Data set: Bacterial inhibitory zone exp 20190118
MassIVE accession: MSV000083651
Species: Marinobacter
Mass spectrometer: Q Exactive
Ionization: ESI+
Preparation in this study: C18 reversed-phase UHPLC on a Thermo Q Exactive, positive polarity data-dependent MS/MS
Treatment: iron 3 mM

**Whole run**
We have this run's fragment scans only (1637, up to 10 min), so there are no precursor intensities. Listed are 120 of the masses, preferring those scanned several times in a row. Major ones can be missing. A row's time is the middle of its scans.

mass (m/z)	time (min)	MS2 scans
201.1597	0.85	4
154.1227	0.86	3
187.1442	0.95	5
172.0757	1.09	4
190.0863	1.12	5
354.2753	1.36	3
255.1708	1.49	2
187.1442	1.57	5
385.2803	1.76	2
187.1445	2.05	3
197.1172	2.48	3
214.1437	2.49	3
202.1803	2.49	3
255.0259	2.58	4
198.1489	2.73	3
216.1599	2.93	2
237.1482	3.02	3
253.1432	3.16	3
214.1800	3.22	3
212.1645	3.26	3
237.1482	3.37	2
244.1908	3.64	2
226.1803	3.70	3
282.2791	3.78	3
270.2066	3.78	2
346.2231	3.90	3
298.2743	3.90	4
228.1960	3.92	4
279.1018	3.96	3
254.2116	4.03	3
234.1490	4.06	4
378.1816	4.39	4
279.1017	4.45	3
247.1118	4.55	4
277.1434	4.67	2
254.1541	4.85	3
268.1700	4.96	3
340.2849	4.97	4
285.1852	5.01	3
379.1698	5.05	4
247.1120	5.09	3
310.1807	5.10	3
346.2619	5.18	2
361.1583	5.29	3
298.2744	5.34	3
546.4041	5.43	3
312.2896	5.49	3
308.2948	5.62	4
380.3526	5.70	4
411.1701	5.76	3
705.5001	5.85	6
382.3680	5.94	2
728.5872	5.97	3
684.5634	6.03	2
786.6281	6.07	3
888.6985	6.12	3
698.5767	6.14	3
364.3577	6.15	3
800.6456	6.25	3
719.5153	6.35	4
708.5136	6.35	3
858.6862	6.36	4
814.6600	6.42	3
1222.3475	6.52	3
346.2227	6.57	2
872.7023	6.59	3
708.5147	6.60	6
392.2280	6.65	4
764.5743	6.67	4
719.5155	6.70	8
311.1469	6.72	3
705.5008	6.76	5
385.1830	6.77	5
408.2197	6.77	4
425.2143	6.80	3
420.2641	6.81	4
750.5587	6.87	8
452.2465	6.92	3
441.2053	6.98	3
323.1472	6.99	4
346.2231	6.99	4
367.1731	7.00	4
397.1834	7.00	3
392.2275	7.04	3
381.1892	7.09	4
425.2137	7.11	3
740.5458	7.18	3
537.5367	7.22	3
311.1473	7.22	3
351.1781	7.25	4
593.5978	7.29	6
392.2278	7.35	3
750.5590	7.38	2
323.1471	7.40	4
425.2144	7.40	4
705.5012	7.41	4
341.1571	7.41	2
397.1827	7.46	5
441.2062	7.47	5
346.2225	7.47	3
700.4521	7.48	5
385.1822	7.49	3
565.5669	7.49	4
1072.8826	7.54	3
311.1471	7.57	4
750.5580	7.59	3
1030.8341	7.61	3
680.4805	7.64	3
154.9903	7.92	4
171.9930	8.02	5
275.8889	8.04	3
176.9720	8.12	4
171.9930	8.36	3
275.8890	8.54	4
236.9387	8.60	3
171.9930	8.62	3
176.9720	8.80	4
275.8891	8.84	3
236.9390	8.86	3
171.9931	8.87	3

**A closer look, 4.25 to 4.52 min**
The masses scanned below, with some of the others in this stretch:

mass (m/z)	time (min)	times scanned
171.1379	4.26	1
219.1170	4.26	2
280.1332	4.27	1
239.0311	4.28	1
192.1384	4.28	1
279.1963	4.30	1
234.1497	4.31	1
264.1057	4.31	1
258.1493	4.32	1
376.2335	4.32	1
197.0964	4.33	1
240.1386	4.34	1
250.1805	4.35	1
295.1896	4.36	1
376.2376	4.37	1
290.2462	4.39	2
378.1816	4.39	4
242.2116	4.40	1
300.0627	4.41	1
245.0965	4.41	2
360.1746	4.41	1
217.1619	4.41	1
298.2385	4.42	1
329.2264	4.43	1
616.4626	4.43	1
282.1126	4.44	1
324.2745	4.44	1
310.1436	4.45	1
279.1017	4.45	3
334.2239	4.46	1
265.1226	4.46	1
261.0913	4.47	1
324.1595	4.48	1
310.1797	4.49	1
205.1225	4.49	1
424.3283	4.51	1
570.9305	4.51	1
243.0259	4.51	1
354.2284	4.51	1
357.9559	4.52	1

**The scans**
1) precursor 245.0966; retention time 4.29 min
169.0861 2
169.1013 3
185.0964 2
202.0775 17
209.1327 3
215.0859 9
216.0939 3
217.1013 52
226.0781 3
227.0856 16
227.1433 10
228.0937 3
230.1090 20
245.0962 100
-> Likely formula C18H12O ([M+H]+, ion C18H13O+).
Peak formulas, by exact mass:
- 202.0775 = C16H10+•
- 215.0859 = C17H11+ (CH2O lost)
- 217.1013 = C17H13+ (CO lost)
- 227.0856 = C18H11+ (H2O lost)
- 245.0962 = C18H13O+ precursor

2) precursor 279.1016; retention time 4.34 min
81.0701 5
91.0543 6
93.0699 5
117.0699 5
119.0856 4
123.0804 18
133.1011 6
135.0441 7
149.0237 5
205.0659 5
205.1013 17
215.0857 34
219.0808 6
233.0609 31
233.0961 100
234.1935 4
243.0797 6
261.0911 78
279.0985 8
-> Ion formula C18H15O3+; adduct and structure open.
Peak formulas, by exact mass:
- 81.0701 = C6H9+
- 91.0543 = C7H7+
- 93.0699 = C7H9+
- 117.0699 = C9H9+
- 135.0441 = C8H7O2+
- 149.0237 = C8H5O3+
- 205.0659 = C15H9O+ (C3H6O2 lost)
- 205.1013 = C16H13+ (C2H2O3 lost)
- 215.0857 = C17H11+ (CH2O2 + H2O lost)
- 219.0808 = C16H11O+ (C2H4O2 lost)
- 233.0609 = C16H9O2+ (C2H6O lost)
- 233.0961 = C17H13O+ (CH2O2 lost)
- 243.0797 = C18H11O+ (2 H2O lost)
- 261.0911 = C18H13O2+ (H2O lost)
- 279.0985 = C18H15O3+ precursor

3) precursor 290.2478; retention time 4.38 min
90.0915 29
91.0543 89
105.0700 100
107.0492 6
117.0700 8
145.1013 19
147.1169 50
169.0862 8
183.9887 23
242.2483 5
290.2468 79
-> Likely formula C19H31NO ([M+H]+, ion C19H32NO+).
Peak formulas, by exact mass:
- 90.0915 = C4H12NO+
- 91.0543 = C7H7+
- 105.0700 = C8H9+
- 107.0492 = C7H7O+
- 117.0700 = C9H9+
- 145.1013 = C11H13+
- 147.1169 = C11H15+
- 290.2468 = C19H32NO+ precursor

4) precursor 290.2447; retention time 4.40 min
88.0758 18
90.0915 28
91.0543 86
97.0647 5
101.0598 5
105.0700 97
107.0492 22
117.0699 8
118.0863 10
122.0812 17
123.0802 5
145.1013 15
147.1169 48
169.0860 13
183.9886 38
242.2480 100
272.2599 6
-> Small ions: 122.0812 C4H12NO3+, 118.0863 C5H12NO2+, 90.0915 C4H12NO+, 88.0758 C4H10NO+.

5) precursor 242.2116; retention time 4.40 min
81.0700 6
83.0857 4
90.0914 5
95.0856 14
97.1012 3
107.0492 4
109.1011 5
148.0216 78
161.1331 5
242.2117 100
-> Ion formula C14H28NO2+; adduct and structure open.

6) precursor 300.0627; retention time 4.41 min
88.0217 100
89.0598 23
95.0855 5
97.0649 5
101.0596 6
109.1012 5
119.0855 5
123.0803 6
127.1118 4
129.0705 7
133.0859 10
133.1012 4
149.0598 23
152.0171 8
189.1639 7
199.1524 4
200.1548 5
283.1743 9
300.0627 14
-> Small ions: 129.0705 C10H9+, 119.0855 C9H11+, 109.1012 C8H13+, 89.0598 C4H9O2+.

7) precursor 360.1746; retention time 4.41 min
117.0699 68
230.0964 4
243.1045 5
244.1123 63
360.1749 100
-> Likely formula C27H21N ([M+H]+, ion C27H22N+).
Peak formulas, by exact mass:
- 117.0699 = C9H9+
- 230.0964 = C17H12N+
- 244.1123 = C18H14N+
- 360.1749 = C27H22N+ precursor

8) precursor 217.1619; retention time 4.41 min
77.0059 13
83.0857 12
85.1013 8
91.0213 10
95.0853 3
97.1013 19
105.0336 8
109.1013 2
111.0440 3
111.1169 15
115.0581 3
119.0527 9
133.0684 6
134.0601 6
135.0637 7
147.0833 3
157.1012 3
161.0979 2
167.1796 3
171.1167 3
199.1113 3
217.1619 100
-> Likely formula C12H24OS ([M+H]+, ion C12H25OS+).
Peak formulas, by exact mass:
- 77.0059 = C2H5OS+
- 83.0857 = C6H11+
- 85.1013 = C6H13+
- 91.0213 = C3H7OS+
- 95.0853 = C7H11+
- 97.1013 = C7H13+
- 109.1013 = C8H13+
- 111.1169 = C8H15+
- 115.0581 = C6H11S+
- 119.0527 = C5H11OS+ (C7H14 lost)
- 133.0684 = C6H13OS+ (C6H12 lost)
- 147.0833 = C7H15OS+ (C5H10 lost)
- 167.1796 = C12H23+ (H2OS lost)
- 217.1619 = C12H25OS+ precursor

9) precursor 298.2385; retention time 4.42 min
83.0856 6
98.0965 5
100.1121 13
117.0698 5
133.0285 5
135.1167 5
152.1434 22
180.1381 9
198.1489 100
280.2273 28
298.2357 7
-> Likely formula C17H31NO3 ([M+H]+, ion C17H32NO3+).
Peak formulas, by exact mass:
- 83.0856 = C6H11+
- 98.0965 = C6H12N+
- 100.1121 = C6H14N+
- 117.0698 = C9H9+
- 135.1167 = C10H15+
- 152.1434 = C10H18N+
- 180.1381 = C11H18NO+
- 198.1489 = C11H20NO2+
- 280.2273 = C17H30NO2+ (H2O lost)
- 298.2357 = C17H32NO3+ precursor
Ranked candidates for C17H31NO3 [M+H]+:
- O=C(O)CCCCCCCCCC(=O)NC1CCCCC1 (in silico), p=16%
- CC(C)CCC(C(=O)O)C(C)CC(=O)NC1CCCCC1, p=7%
- 2-[4-(cyclohexylamino)-4-oxobutan-2-yl]heptanoic acid, CCCCCC(C(=O)O)C(C)CC(=O)NC1CCCCC1, p=5%
- other, p=72%

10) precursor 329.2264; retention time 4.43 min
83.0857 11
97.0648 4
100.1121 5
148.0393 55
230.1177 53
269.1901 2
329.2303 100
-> Small ions: 100.1121 C6H14N+, 83.0857 C6H11+.

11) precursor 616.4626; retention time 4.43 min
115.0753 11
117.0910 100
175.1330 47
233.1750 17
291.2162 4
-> [M+NH4]+ of C30H62O11: PPG (10), CC(O)COC(C)COC(C)COC(C)COC(C)COC(C)COC(C)COC(C)COC(C)COC(C)CO, or an isomer much like it.
Peak formulas, by exact mass:
- 115.0753 = C6H11O2+
- 117.0910 = C6H13O2+
- 175.1330 = C9H19O3+
- 233.1750 = C12H25O4+
- 291.2162 = C15H31O5+
Ranked candidates for C30H62O11 [M+NH4]+:
- PPG (10), CC(O)COC(C)COC(C)COC(C)COC(C)COC(C)COC(C)COC(C)COC(C)COC(C)CO, p=48%
- CC(O)COC(C)COC(C)COC(C)COC(C)COCC(C)OCC(C)OCC(C)OCC(C)OCC(C)O, p=10%
- other, p=42%

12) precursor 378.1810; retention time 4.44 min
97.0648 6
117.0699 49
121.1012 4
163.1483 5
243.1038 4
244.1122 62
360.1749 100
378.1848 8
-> Small ions: 163.1483 C12H19+, 117.0699 C9H9+.

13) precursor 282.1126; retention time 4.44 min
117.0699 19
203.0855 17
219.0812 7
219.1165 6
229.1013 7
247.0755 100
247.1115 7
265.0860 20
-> Best ion formula, uncertain: C17H16NO3+.
Peak formulas, by exact mass:
- 117.0699 = C9H9+
- 203.0855 = C16H11+ (CH5NO3 lost)
- 219.0812 = C16H11O+ (CH5NO2 lost)
- 247.0755 = C17H11O2+ (H2O + NH3 lost)
- 265.0860 = C17H13O3+ (NH3 lost)

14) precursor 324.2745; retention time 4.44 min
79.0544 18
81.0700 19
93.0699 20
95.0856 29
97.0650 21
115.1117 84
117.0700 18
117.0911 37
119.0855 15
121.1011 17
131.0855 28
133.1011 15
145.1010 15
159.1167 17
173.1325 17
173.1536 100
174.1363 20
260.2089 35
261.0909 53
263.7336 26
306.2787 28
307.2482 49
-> Losses from the precursor: NH3 to 307.2482. Small ions: 121.1011 C9H13+, 119.0855 C9H11+, 117.0700 C9H9+, 97.0650 C6H9O+, 95.0856 C7H11+, 93.0699 C7H9+, 81.0700 C6H9+, 79.0544 C6H7+.

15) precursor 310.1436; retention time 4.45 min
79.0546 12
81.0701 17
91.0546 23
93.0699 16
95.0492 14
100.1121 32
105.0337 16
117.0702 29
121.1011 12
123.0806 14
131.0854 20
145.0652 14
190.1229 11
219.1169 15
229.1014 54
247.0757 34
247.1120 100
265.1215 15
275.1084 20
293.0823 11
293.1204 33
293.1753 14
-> Ion formula C19H20NO3+; adduct and structure open.
Peak formulas, by exact mass:
- 79.0546 = C6H7+
- 81.0701 = C6H9+
- 91.0546 = C7H7+
- 93.0699 = C7H9+
- 95.0492 = C6H7O+
- 105.0337 = C7H5O+
- 117.0702 = C9H9+
- 121.1011 = C9H13+
- 131.0854 = C10H11+
- 145.0652 = C10H9O+
- 190.1229 = C12H16NO+
- 219.1169 = C17H15+ (C2H5NO3 lost)
- 229.1014 = C18H13+
- 247.0757 = C17H11O2+
- 247.1120 = C18H15O+ (CH5NO2 lost)
- 265.1215 = C18H17O2+ (CH3NO lost)

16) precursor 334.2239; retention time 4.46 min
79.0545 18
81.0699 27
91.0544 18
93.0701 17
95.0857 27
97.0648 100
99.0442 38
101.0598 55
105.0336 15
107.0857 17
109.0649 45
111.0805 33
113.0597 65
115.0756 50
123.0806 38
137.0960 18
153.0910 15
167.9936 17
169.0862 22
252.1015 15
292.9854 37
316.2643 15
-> Best ion formula, uncertain: C16H32NO6+. This scan alone may not settle the call.
Peak formulas, by exact mass:
- 79.0545 = C6H7+
- 81.0699 = C6H9+
- 91.0544 = C7H7+
- 93.0701 = C7H9+
- 95.0857 = C7H11+
- 97.0648 = C6H9O+
- 99.0442 = C5H7O2+
- 101.0598 = C5H9O2+
- 105.0336 = C7H5O+
- 107.0857 = C8H11+
- 109.0649 = C7H9O+
- 111.0805 = C7H11O+
- 113.0597 = C6H9O2+
- 115.0756 = C6H11O2+
- 137.0960 = C9H13O+
- 153.0910 = C9H13O2+
- 169.0862 = C9H13O3+

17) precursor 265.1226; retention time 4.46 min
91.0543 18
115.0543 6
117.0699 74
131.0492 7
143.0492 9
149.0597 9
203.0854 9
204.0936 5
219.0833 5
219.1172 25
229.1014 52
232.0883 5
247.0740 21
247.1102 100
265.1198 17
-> Ion formula C18H17O2+; adduct and structure open.
Peak formulas, by exact mass:
- 91.0543 = C7H7+
- 115.0543 = C9H7+
- 117.0699 = C9H9+
- 131.0492 = C9H7O+
- 143.0492 = C10H7O+
- 149.0597 = C9H9O2+
- 203.0854 = C16H11+ (C2H6O2 lost)
- 219.1172 = C17H15+ (CH2O2 lost)
- 229.1014 = C18H13+ (2 H2O lost)
- 265.1198 = C18H17O2+ precursor

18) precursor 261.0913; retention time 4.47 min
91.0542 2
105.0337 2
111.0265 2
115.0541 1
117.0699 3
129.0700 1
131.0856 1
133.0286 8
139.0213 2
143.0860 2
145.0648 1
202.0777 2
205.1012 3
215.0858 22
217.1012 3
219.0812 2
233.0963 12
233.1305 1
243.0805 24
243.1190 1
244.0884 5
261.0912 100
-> Likely formula C18H12O2 ([M+H]+, ion C18H13O2+).
Peak formulas, by exact mass:
- 91.0542 = C7H7+
- 105.0337 = C7H5O+
- 115.0541 = C9H7+
- 129.0700 = C10H9+
- 133.0286 = C8H5O2+
- 145.0648 = C10H9O+
- 205.1012 = C16H13+ (C2O2 lost)
- 215.0858 = C17H11+ (CH2O2 lost)
- 217.1012 = C17H13+ (CO2 lost)
- 219.0812 = C16H11O+ (C2H2O lost)
- 233.0963 = C17H13O+ (CO lost)
- 243.0805 = C18H11O+ (H2O lost)
- 244.0884 = C18H12O+•
- 261.0912 = C18H13O2+ precursor

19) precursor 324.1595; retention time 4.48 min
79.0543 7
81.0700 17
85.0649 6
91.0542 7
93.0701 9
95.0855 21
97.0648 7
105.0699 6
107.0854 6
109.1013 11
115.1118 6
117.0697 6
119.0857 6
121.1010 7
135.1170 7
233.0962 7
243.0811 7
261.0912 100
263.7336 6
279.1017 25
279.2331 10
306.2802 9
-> Best ion formula, uncertain: C20H22NO3+.
Peak formulas, by exact mass:
- 79.0543 = C6H7+
- 81.0700 = C6H9+
- 85.0649 = C5H9O+
- 91.0542 = C7H7+
- 93.0701 = C7H9+
- 95.0855 = C7H11+
- 97.0648 = C6H9O+
- 105.0699 = C8H9+
- 107.0854 = C8H11+
- 109.1013 = C8H13+
- 115.1118 = C7H15O+
- 117.0697 = C9H9+
- 119.0857 = C9H11+
- 121.1010 = C9H13+
- 135.1170 = C10H15+
- 233.0962 = C17H13O+ (C3H9NO2 lost)
- 243.0811 = C18H11O+
- 261.0912 = C18H13O2+
- 279.1017 = C18H15O3+ (C2H7N lost)

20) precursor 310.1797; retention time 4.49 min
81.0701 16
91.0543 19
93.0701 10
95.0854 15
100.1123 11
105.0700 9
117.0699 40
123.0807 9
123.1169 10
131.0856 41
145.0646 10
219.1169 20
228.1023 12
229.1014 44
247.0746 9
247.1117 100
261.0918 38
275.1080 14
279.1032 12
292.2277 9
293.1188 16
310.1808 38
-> Best ion formula, uncertain: C20H24NO2+.
Peak formulas, by exact mass:
- 81.0701 = C6H9+
- 91.0543 = C7H7+
- 93.0701 = C7H9+
- 95.0854 = C7H11+
- 105.0700 = C8H9+
- 117.0699 = C9H9+
- 123.1169 = C9H15+
- 131.0856 = C10H11+
- 145.0646 = C10H9O+
- 219.1169 = C17H15+ (C3H9NO2 lost)
- 228.1023 = C14H14NO2+ (C6H10 lost)
- 229.1014 = C18H13+
- 247.1117 = C18H15O+
- 310.1808 = C20H24NO2+ precursor

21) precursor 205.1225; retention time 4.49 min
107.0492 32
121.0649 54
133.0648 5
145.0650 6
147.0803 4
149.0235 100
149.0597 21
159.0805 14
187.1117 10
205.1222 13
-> Ion formula C13H17O2+; adduct and structure open.
Peak formulas, by exact mass:
- 107.0492 = C7H7O+ (C6H10O lost)
- 121.0649 = C8H9O+ (C5H8O lost)
- 133.0648 = C9H9O+ (C4H8O lost)
- 145.0650 = C10H9O+ (C3H8O lost)
- 147.0803 = C10H11O+ (C3H6O lost)
- 149.0597 = C9H9O2+ (C4H8 lost)
- 159.0805 = C11H11O+ (C2H6O lost)
- 187.1117 = C13H15O+ (H2O lost)
- 205.1222 = C13H17O2+ precursor

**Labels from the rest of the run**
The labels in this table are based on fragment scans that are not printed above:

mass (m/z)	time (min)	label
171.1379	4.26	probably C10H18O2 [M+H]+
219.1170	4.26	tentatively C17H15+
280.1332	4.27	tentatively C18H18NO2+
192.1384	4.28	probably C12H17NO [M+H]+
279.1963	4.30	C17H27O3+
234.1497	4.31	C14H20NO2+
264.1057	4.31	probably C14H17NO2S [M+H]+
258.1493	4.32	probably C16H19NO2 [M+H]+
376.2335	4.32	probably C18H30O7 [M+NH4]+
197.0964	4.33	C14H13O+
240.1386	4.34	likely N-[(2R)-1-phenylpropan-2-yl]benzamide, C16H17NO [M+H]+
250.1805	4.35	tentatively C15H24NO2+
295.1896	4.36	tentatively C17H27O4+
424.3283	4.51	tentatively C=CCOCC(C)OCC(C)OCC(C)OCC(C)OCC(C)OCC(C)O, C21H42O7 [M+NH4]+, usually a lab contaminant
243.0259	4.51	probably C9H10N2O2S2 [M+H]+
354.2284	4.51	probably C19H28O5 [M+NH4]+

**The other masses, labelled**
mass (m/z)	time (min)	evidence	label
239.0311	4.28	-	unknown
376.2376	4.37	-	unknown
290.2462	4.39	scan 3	probably C19H31NO [M+H]+
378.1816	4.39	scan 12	unknown
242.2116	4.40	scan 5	probably C14H28NO2+
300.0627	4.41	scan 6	unknown
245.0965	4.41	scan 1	probably C18H12O [M+H]+
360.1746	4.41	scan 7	probably C27H21N [M+H]+
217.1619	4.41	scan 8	probably C12H24OS [M+H]+
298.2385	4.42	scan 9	probably C17H31NO3 [M+H]+
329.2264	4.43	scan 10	unknown
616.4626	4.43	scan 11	PPG (10) or an isomer, C30H62O11 [M+NH4]+, usually a lab contaminant
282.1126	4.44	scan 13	tentatively C17H16NO3+
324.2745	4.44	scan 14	unknown
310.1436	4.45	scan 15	C19H20NO3+
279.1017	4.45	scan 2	C18H15O3+
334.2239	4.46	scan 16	tentatively C16H32NO6+
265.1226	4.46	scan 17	C18H17O2+
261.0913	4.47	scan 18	probably C18H12O2 [M+H]+
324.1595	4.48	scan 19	tentatively C20H22NO3+
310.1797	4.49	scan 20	tentatively C20H24NO2+
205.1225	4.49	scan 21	C13H17O2+
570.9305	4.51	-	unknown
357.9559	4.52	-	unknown